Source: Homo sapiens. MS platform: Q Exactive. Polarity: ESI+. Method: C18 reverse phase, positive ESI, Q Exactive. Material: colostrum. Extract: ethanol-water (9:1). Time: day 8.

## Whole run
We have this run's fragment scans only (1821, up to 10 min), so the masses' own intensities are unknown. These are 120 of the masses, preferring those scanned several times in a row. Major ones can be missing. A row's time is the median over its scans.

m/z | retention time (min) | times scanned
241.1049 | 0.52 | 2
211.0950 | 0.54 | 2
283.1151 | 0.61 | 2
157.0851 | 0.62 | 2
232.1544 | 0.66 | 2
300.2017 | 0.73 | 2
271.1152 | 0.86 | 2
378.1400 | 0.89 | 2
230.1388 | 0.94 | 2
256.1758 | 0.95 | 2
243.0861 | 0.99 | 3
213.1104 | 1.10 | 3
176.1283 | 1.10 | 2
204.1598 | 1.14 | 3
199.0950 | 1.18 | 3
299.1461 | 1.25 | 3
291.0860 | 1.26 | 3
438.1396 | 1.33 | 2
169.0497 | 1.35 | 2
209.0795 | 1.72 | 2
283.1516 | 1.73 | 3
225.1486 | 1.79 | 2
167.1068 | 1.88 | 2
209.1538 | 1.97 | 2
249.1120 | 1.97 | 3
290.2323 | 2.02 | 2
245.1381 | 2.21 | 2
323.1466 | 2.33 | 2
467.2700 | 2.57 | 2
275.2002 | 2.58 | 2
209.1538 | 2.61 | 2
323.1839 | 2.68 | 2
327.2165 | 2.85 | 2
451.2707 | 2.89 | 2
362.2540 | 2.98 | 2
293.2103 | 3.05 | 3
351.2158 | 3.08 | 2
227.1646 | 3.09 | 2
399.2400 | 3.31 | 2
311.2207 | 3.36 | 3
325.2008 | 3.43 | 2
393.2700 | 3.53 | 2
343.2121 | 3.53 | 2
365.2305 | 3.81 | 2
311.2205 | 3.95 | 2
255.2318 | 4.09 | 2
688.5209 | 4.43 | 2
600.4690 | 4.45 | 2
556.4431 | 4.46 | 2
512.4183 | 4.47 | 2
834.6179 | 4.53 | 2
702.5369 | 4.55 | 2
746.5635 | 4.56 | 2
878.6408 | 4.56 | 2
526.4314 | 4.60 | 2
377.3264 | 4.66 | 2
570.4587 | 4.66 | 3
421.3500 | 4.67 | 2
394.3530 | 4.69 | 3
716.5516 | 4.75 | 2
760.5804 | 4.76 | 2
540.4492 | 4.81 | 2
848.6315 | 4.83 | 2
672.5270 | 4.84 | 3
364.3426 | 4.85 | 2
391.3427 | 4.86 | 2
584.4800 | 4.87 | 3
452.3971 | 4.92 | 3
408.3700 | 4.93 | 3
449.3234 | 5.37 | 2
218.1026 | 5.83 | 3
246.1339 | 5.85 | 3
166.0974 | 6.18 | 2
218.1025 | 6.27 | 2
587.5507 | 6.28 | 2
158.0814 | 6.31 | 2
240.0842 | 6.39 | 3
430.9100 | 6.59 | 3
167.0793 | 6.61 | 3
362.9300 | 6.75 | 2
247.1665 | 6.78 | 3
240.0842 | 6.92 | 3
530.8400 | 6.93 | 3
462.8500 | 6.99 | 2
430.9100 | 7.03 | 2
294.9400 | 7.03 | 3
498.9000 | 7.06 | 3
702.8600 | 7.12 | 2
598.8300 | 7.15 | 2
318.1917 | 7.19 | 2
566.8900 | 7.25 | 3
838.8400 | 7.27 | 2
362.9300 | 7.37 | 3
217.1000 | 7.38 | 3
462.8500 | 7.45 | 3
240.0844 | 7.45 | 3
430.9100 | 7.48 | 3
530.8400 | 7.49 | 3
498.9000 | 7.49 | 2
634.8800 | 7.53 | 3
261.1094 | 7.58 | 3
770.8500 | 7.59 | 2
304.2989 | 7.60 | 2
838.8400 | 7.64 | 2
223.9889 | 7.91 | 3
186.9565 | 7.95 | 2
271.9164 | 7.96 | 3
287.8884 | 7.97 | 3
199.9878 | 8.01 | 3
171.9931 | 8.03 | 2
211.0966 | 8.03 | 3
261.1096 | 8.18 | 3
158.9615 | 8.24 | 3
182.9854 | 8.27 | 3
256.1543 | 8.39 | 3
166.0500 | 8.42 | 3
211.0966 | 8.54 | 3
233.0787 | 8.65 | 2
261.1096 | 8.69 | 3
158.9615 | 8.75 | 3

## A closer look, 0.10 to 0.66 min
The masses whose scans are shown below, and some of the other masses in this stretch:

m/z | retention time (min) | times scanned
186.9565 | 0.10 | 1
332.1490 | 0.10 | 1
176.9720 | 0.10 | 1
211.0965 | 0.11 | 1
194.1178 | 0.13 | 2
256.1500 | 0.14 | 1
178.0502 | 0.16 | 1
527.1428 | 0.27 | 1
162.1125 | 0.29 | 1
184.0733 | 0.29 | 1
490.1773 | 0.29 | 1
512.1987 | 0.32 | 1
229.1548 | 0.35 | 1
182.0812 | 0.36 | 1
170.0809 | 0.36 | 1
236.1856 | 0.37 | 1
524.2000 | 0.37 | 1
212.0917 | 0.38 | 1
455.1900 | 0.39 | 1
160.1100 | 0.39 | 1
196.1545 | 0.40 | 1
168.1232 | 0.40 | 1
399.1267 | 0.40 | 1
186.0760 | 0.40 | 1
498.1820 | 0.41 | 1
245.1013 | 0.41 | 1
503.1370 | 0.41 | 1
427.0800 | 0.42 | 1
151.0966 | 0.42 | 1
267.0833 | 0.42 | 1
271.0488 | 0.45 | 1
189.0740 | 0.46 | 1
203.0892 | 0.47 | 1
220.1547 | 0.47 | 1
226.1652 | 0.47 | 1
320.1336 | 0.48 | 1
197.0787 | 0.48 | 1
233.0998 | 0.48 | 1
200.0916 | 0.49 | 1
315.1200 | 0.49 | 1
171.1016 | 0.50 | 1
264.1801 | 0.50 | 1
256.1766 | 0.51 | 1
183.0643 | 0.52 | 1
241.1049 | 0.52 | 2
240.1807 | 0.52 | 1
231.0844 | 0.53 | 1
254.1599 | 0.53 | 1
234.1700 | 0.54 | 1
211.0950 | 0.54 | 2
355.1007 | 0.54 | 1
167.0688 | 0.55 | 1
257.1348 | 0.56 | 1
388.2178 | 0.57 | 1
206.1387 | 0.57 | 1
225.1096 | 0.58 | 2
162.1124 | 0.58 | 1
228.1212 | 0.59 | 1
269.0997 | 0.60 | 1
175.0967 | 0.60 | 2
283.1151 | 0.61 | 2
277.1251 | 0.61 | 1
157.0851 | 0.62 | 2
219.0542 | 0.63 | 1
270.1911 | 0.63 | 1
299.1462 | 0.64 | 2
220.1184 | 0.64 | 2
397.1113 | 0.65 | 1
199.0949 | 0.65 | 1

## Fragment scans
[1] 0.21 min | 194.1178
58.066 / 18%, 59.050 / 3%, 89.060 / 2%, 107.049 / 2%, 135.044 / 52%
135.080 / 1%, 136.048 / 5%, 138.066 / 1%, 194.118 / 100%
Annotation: [M]+ of C11H16NO2; a weak lead is (4-carboxyphenyl)methyl-trimethylazanium, C[N+](C)(C)Cc1ccc(C(=O)O)cc1 or something close to it.
Fragment ions:
- 58.066 = C3H8N+
- 59.050 = C3H7O+
- 107.049 = C7H7O+
- 135.044 = C8H7O2+
- 194.118 = precursor
Candidates for C11H16NO2 [M]+, with the chance of each:
- (4-carboxyphenyl)methyl-trimethylazanium, C[N+](C)(C)Cc1ccc(C(=O)O)cc1, p=39%
- (3-carboxyphenyl)methyl-trimethylazanium, C[N+](C)(C)Cc1cccc(C(=O)O)c1, p=6%
- other, p=55%

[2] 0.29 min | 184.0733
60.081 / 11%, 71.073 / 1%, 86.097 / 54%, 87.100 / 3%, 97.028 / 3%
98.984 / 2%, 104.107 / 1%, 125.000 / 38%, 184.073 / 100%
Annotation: C5H15NO4P, seen as [M]+. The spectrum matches Phosphocholine, C[N+](C)(C)CCOP(=O)(O)O (MSI level 2). Compound class: Organic nitrogen compounds / Organonitrogen compounds.
Fragment ions:
- 60.081 = C3H10N+ protonated trimethylamine
- 86.097 = C5H12N+
- 98.984 = H4O4P+
- 104.107 = C5H14NO+ choline
- 125.000 = C2H6O4P+
- 184.073 = precursor

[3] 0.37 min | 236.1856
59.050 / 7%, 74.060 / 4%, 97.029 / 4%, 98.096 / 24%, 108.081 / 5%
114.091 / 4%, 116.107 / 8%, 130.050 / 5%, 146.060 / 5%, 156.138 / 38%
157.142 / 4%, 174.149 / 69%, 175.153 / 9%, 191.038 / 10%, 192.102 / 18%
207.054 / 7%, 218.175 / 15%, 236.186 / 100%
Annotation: Likely formula C11H25NO4 ([M+H]+, ion C11H26NO4+).
Fragment ions:
- 59.050 = C3H7O+
- 74.060 = C3H8NO+
- 97.029 = C5H5O2+
- 98.096 = C6H12N+
- 108.081 = C7H10N+
- 114.091 = C6H12NO+
- 116.107 = C6H14NO+
- 156.138 = C9H18NO+
- 174.149 = C9H20NO2+
- 218.175 = C11H24NO3+
- 236.186 = precursor
Candidates for C11H25NO4 [M+H]+, with the chance of each:
- CC(O)CN(CC(C)O)CC(C)OCCO, p=38%
- other, p=62%

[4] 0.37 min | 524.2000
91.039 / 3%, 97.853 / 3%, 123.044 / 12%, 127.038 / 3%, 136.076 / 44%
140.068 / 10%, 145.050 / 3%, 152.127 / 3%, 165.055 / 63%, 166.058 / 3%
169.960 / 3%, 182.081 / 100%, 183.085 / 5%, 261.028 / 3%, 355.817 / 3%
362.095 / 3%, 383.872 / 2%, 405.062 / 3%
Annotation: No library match. Candidate ion formulas, none certain: C25H31N3NaO8+ 0.18. Low-mass fragments fit 136.076 C8H10NO+.

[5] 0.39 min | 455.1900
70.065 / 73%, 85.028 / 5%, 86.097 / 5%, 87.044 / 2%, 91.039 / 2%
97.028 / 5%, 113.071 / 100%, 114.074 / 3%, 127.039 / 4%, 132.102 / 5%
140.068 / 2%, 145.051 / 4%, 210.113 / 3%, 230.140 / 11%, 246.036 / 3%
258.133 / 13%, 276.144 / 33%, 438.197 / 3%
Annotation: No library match. Candidate ion formulas, none certain: C16H32N4O9P+ 0.11. Low-mass fragments fit 113.071 C5H9N2O+, 85.028 C4H5O2+, 70.065 C4H8N+.

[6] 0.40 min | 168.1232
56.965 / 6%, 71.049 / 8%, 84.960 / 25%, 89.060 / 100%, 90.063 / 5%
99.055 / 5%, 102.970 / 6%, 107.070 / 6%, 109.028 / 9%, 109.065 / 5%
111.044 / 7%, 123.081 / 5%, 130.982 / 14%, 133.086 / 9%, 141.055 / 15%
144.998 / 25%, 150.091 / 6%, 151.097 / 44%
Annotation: Tentatively Triethylene glycol, OCCOCCOCCO (C6H14O4, [M+NH4]+).
Fragment ions:
- 71.049 = C4H7O+
- 89.060 = C4H9O2+
- 107.070 = C4H11O3+
- 133.086 = C6H13O3+
- 151.097 = C6H15O4+
Candidates for C6H14O4 [M+NH4]+, with the chance of each:
- Triethylene glycol, OCCOCCOCCO, p=68%
- other, p=32%

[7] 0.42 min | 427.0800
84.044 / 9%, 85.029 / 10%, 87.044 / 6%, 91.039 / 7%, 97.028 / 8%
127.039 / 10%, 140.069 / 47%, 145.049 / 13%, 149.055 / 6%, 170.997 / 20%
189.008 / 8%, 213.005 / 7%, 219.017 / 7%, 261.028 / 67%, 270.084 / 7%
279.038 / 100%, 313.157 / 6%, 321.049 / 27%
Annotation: Tentative composition C24H20NaO2S2+. This ion alone may not settle the call. Some main peaks are unassigned, so the spectrum may be mixed.

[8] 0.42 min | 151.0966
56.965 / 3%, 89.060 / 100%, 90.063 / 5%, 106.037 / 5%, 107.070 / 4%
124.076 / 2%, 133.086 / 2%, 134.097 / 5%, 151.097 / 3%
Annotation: Comes out with scan 6, and the two masses fit one molecule, C6H14O4, as [M+NH4]+ there and [M+H]+ here. The ion is then C6H15O4+.
Fragment ions:
- 89.060 = C4H9O2+
- 151.097 = precursor
Candidates for C6H14O4 [M+H]+, with the chance of each:
- Triethylene glycol, OCCOCCOCCO, p=42%
- other, p=58%

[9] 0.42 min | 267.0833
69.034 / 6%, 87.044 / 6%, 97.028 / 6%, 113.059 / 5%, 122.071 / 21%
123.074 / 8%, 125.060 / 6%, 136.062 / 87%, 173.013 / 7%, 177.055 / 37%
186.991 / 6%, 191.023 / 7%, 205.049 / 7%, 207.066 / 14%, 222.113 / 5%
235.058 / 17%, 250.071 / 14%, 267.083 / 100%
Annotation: Tentative composition C11H16NaO6+. This scan alone may not settle the call.

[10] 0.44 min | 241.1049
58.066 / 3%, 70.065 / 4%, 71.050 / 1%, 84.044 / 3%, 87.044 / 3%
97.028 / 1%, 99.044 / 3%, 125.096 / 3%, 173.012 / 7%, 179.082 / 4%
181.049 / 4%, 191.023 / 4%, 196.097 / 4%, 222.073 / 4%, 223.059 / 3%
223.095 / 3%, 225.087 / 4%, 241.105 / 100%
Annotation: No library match. No formula scored well. Losses from the precursor: H2O to 223.095. Low-mass fragments fit 125.096 C8H13O+, 99.044 C5H7O2+, 87.044 C4H7O2+, 84.044 C4H6NO+, 71.050 C4H7O+, 70.065 C4H8N+, 58.066 C3H8N+.

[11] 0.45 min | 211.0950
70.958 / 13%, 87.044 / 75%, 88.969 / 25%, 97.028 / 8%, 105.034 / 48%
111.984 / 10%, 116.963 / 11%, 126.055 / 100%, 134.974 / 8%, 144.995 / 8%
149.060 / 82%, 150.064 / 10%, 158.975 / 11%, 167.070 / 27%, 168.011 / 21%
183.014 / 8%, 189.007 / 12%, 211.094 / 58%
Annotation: Tentative composition C9H16NaO4+. This ion alone may not settle the call.

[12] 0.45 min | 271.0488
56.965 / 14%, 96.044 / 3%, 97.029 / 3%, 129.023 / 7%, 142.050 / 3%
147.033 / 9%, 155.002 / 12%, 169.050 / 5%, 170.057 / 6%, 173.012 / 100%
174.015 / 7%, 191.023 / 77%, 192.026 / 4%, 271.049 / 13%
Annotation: Reads as metal adduct ion.

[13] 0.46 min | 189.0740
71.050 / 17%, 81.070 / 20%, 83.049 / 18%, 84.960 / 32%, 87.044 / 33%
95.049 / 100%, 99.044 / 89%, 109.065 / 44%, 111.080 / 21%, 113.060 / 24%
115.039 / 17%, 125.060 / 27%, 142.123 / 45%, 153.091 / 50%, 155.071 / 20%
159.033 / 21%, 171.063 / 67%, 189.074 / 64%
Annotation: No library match. No formula scored well. Losses from the precursor: H2O to 171.063. Low-mass fragments fit 125.060 C7H9O2+, 115.039 C5H7O3+, 113.060 C6H9O2+, 111.080 C7H11O+, 109.065 C7H9O+, 99.044 C5H7O2+, 95.049 C6H7O+, 87.044 C4H7O2+, 83.049 C5H7O+, 81.070 C6H9+.

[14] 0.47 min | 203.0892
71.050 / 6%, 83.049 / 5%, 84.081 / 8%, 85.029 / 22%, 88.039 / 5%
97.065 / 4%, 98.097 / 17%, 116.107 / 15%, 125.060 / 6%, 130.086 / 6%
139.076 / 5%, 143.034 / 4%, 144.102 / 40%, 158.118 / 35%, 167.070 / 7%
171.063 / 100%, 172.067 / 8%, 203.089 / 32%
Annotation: Likely formula C7H16O5 ([M+Na]+, ion C7H16NaO5+). This scan alone may not settle the call.
Fragment ions:
- 71.050 = C4H7O+
- 83.049 = C5H7O+
- 85.029 = C4H5O2+
- 97.065 = C6H9O+
- 125.060 = C7H9O2+
- 171.063 = C6H12NaO4+
- 203.089 = precursor
Candidates for C7H16O5 [M+Na]+, with the chance of each:
- COC(CC(O)C(O)CO)OC (in silico), p=7%
- COC(OC)C(O)C(O)C(C)O (in silico), p=4%
- other, p=89%

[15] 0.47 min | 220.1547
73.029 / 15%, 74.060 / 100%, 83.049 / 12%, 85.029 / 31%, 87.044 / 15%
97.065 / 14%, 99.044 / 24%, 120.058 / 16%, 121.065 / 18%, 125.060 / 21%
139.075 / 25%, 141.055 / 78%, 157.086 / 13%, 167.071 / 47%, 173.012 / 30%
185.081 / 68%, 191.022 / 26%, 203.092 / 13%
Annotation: Tentative composition C10H22NO4+.
Fragment ions:
- 73.029 = C3H5O2+
- 74.060 = C3H8NO+
- 83.049 = C5H7O+
- 85.029 = C4H5O2+
- 87.044 = C4H7O2+
- 97.065 = C6H9O+
- 99.044 = C5H7O2+
- 120.058 = C8H8O+•
- 121.065 = C8H9O+
- 125.060 = C7H9O2+
- 139.075 = C8H11O2+
- 157.086 = C8H13O3+

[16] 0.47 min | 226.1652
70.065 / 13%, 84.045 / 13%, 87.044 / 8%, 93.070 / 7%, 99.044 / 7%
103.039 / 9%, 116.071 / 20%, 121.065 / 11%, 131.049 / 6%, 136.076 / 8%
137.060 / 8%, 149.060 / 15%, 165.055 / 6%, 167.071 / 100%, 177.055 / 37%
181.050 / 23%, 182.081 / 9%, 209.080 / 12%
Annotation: Tentative composition C9H24NO5+. The call may need more than this one scan. Some main peaks are unassigned, so the spectrum may be mixed.

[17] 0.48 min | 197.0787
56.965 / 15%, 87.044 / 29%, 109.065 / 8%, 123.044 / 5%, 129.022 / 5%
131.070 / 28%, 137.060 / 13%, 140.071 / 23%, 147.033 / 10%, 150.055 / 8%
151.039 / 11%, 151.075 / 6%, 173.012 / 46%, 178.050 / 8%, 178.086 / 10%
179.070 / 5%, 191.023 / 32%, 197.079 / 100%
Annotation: Tentative composition C8H14NaO4+. This scan alone may not settle the call.

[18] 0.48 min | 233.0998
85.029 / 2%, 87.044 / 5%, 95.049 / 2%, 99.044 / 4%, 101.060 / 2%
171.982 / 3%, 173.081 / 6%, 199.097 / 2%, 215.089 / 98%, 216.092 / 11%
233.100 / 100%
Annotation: Tentative composition C8H18NaO6+.
Fragment ions:
- 87.044 = C4H7O2+
- 173.081 = C8H13O4+
- 215.089 = C8H16NaO5+
- 233.100 = precursor

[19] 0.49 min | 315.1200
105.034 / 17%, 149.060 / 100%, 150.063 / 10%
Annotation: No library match. Candidate ion formulas, none certain: C13H19N2O7+ 0.11.

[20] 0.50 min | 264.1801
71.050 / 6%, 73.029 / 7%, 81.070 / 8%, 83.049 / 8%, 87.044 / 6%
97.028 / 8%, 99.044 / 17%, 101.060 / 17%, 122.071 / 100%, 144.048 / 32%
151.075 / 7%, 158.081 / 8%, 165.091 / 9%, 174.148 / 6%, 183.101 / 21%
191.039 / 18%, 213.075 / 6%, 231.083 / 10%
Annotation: Tentative composition C12H26NO5+. This ion alone may not settle the call.

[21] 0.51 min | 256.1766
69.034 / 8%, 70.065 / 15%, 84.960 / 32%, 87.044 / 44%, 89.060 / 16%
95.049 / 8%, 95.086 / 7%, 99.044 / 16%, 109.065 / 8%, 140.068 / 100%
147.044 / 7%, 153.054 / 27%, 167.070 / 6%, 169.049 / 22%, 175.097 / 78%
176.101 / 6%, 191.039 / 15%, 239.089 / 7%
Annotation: Tentative composition C10H26NO6+. This scan alone may not settle the call.

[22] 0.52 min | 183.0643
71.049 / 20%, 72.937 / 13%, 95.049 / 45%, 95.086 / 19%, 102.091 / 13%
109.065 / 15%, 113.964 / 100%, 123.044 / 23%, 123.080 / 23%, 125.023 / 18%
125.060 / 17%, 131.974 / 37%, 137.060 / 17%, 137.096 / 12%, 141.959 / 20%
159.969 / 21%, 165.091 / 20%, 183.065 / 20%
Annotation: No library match. No formula scored well. Losses from the precursor: CH2O2 to 137.060, C2H4O2 to 123.044, C2H2O3 to 109.065. Low-mass fragments fit 125.060 C7H9O2+, 125.023 C6H5O3+, 123.080 C8H11O+, 123.044 C7H7O2+, 109.065 C7H9O+, 95.086 C7H11+, 95.049 C6H7O+, 71.049 C4H7O+.

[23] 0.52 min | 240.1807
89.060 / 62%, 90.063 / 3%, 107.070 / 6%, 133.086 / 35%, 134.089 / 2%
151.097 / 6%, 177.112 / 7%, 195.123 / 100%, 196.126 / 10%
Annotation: [M+NH4]+ of C10H22O5, probably 3,6,9,12-Tetraoxatetradecan-1-ol, CCOCCOCCOCCOCCO. Class: Organooxygen compounds.
Fragment ions:
- 89.060 = C4H9O2+
- 107.070 = C4H11O3+
- 151.097 = C6H15O4+
- 177.112 = C8H17O4+
- 195.123 = C8H19O5+
Candidates for C10H22O5 [M+NH4]+, with the chance of each:
- 3,6,9,12-Tetraoxatetradecan-1-ol, CCOCCOCCOCCOCCO, p=73%
- other, p=27%

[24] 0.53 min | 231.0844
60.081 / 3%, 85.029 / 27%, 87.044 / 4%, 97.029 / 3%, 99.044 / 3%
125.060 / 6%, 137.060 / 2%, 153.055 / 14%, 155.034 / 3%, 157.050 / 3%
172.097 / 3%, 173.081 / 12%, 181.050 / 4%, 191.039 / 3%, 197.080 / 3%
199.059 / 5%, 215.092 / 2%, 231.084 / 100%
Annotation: Likely formula C8H16O6 ([M+Na]+, ion C8H16NaO6+). This scan alone may not settle the call.
Fragment ions:
- 85.029 = C4H5O2+
- 87.044 = C4H7O2+
- 97.029 = C5H5O2+
- 99.044 = C5H7O2+
- 125.060 = C7H9O2+
- 137.060 = C8H9O2+
- 153.055 = C8H9O3+
- 157.050 = C7H9O4+
- 173.081 = C8H13O4+
- 231.084 = precursor

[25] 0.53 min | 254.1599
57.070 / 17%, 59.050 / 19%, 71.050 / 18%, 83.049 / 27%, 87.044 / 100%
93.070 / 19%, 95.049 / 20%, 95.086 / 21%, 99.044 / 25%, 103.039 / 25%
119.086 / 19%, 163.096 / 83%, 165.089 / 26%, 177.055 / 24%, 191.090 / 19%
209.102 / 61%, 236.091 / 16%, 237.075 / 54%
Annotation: Likely formula C10H20O6 ([M+NH4]+, ion C10H24NO6+). This scan alone may not settle the call.
Fragment ions:
- 57.070 = C4H9+
- 59.050 = C3H7O+
- 71.050 = C4H7O+
- 83.049 = C5H7O+
- 87.044 = C4H7O2+
- 93.070 = C7H9+
- 95.049 = C6H7O+
- 95.086 = C7H11+
- 99.044 = C5H7O2+
- 103.039 = C4H7O3+
- 119.086 = C9H11+
- 163.096 = C7H15O4+
- 209.102 = C8H17O6+

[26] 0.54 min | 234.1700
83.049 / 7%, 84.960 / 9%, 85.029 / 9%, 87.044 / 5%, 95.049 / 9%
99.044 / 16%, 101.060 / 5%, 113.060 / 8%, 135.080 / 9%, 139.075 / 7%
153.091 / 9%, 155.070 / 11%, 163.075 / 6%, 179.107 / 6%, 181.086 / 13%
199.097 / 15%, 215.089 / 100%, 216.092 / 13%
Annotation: Likely formula C11H20O4 ([M+NH4]+, ion C11H24NO4+). Some main peaks are unassigned, so the spectrum may be mixed.

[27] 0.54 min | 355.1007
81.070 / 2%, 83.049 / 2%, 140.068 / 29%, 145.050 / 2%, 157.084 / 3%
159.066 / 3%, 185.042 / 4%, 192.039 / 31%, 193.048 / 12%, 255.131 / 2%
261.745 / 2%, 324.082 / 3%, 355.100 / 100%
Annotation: Likely formula C14H20O9 ([M+Na]+, ion C14H20NaO9+).
Fragment ions:
- 81.070 = C6H9+
- 83.049 = C5H7O+
- 145.050 = C6H9O4+
- 157.084 = C6H14NaO3+
- 159.066 = C7H11O4+
- 185.042 = C6H10NaO5+
- 192.039 = C8H9NaO4+•
- 193.048 = C8H10NaO4+
- 355.100 = precursor
Candidates for C14H20O9 [M+Na]+, with the chance of each:
- Leonuriside A, COc1cc(O)cc(OC)c1OC1OC(CO)C(O)C(O)C1O, p=8%
- Koaburaside, COc1cc(OC2OC(CO)C(O)C(O)C2O)cc(OC)c1O, p=5%
- other, p=87%

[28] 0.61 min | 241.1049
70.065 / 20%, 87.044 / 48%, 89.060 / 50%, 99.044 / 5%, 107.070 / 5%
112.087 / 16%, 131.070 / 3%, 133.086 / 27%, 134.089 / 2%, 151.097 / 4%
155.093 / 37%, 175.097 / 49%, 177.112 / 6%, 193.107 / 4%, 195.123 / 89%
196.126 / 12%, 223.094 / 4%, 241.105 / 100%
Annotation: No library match. No formula scored well. Low-mass fragments fit 155.093 C6H11N4O+, 133.086 C6H13O3+, 112.087 C5H10N3+, 107.070 C4H11O3+, 99.044 C5H7O2+, 89.060 C4H9O2+, 87.044 C4H7O2+, 70.065 C4H8N+.

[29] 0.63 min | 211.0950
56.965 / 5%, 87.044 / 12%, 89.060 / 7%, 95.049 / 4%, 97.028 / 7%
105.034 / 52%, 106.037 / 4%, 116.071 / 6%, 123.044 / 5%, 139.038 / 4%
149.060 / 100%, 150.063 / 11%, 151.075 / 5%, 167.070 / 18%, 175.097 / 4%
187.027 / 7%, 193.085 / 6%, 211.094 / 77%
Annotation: Tentative composition C9H16NaO4+. This ion alone may not settle the call.

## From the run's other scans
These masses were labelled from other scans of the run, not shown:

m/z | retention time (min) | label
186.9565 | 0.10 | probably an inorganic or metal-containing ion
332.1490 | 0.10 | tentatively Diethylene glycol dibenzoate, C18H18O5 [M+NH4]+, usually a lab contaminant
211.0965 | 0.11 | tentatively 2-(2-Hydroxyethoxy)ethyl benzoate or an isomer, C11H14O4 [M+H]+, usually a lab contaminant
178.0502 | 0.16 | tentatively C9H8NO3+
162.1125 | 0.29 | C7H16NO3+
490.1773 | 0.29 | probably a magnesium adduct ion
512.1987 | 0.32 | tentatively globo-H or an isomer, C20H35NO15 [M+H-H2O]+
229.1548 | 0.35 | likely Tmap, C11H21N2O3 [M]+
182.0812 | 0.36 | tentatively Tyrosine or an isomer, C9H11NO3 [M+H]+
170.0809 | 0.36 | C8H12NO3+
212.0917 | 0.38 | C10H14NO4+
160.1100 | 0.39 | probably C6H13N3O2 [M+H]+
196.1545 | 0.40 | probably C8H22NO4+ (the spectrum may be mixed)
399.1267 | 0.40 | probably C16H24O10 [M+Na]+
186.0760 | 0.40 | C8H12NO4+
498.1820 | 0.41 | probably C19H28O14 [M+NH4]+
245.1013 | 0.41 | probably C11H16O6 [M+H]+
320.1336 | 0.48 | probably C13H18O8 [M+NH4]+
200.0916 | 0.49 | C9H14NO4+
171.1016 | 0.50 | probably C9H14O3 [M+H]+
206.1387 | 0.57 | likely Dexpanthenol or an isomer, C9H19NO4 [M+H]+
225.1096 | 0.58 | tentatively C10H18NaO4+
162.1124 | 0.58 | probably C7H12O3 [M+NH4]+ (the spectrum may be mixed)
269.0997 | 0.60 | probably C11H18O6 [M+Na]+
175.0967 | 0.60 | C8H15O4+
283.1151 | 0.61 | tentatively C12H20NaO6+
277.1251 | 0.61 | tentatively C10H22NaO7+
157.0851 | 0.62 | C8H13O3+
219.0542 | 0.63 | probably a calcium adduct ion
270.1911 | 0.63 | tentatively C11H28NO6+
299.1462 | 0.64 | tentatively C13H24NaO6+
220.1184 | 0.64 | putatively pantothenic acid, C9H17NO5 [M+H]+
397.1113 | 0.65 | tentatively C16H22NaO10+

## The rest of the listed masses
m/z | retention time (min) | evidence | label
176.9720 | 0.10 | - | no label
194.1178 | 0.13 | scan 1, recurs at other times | tentatively (4-carboxyphenyl)methyl-trimethylazanium or an isomer, C11H16NO2 [M]+, usually a lab contaminant (perhaps background, or a peak's tail)
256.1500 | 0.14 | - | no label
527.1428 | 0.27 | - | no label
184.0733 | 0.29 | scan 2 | putatively Phosphocholine, C5H15NO4P [M]+
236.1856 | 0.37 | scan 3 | probably C11H25NO4 [M+H]+
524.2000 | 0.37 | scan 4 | no label
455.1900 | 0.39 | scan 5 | no label
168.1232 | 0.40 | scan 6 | tentatively Triethylene glycol, C6H14O4 [M+NH4]+, usually a lab contaminant
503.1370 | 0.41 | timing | probably [M+Na]+ of the molecule that gives 498.1820 (C19H28O14)
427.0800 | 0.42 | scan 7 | tentatively C24H20NaO2S2+ (the spectrum may be mixed)
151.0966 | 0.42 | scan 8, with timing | probably [M+H]+ of the molecule that gives 168.1232 (tentatively Triethylene glycol), usually a lab contaminant
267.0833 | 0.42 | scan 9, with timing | probably [M+Na]+ of the molecule that gives 245.1013 (C11H16O6)
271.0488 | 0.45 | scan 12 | probably a metal adduct ion
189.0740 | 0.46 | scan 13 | no label
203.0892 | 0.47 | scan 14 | probably C7H16O5 [M+Na]+
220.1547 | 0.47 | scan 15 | tentatively C10H22NO4+
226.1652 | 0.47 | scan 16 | tentatively C9H24NO5+ (the spectrum may be mixed)
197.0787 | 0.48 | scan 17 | tentatively C8H14NaO4+
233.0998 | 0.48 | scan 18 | tentatively C8H18NaO6+
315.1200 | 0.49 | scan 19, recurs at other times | no label (perhaps background, or a peak's tail)
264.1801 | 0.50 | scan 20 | tentatively C12H26NO5+
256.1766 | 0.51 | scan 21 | tentatively C10H26NO6+
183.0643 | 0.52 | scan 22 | no label
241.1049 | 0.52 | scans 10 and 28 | no label
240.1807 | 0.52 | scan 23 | likely 3,6,9,12-Tetraoxatetradecan-1-ol, C10H22O5 [M+NH4]+, usually a lab contaminant
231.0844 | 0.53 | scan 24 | probably C8H16O6 [M+Na]+
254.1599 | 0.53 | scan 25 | probably C10H20O6 [M+NH4]+
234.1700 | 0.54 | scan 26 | probably C11H20O4 [M+NH4]+ (the spectrum may be mixed)
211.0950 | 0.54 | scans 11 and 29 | tentatively C9H16NaO4+
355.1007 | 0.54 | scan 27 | probably C14H20O9 [M+Na]+
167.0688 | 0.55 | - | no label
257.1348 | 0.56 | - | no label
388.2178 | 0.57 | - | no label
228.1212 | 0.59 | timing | probably [M+Na]+ of the molecule that gives 206.1387 (likely Dexpanthenol or an isomer)
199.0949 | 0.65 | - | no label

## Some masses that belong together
- At 0.40 min, 2 masses probably come from one molecule, tentatively Triethylene glycol (C6H14O4), usually a lab contaminant: 168.1232 [M+NH4]+ and 151.0966 [M+H]+.
- At 0.41 min, 2 masses probably come from one molecule, C19H28O14: 498.1820 [M+NH4]+ and 503.1370 [M+Na]+.
- At 0.41 min, 2 masses probably come from one molecule, C11H16O6: 245.1013 [M+H]+ and 267.0833 [M+Na]+.
- At 0.57 min, 2 masses probably come from one molecule, likely Dexpanthenol or an isomer (C9H19NO4): 206.1387 [M+H]+ and 228.1212 [M+Na]+.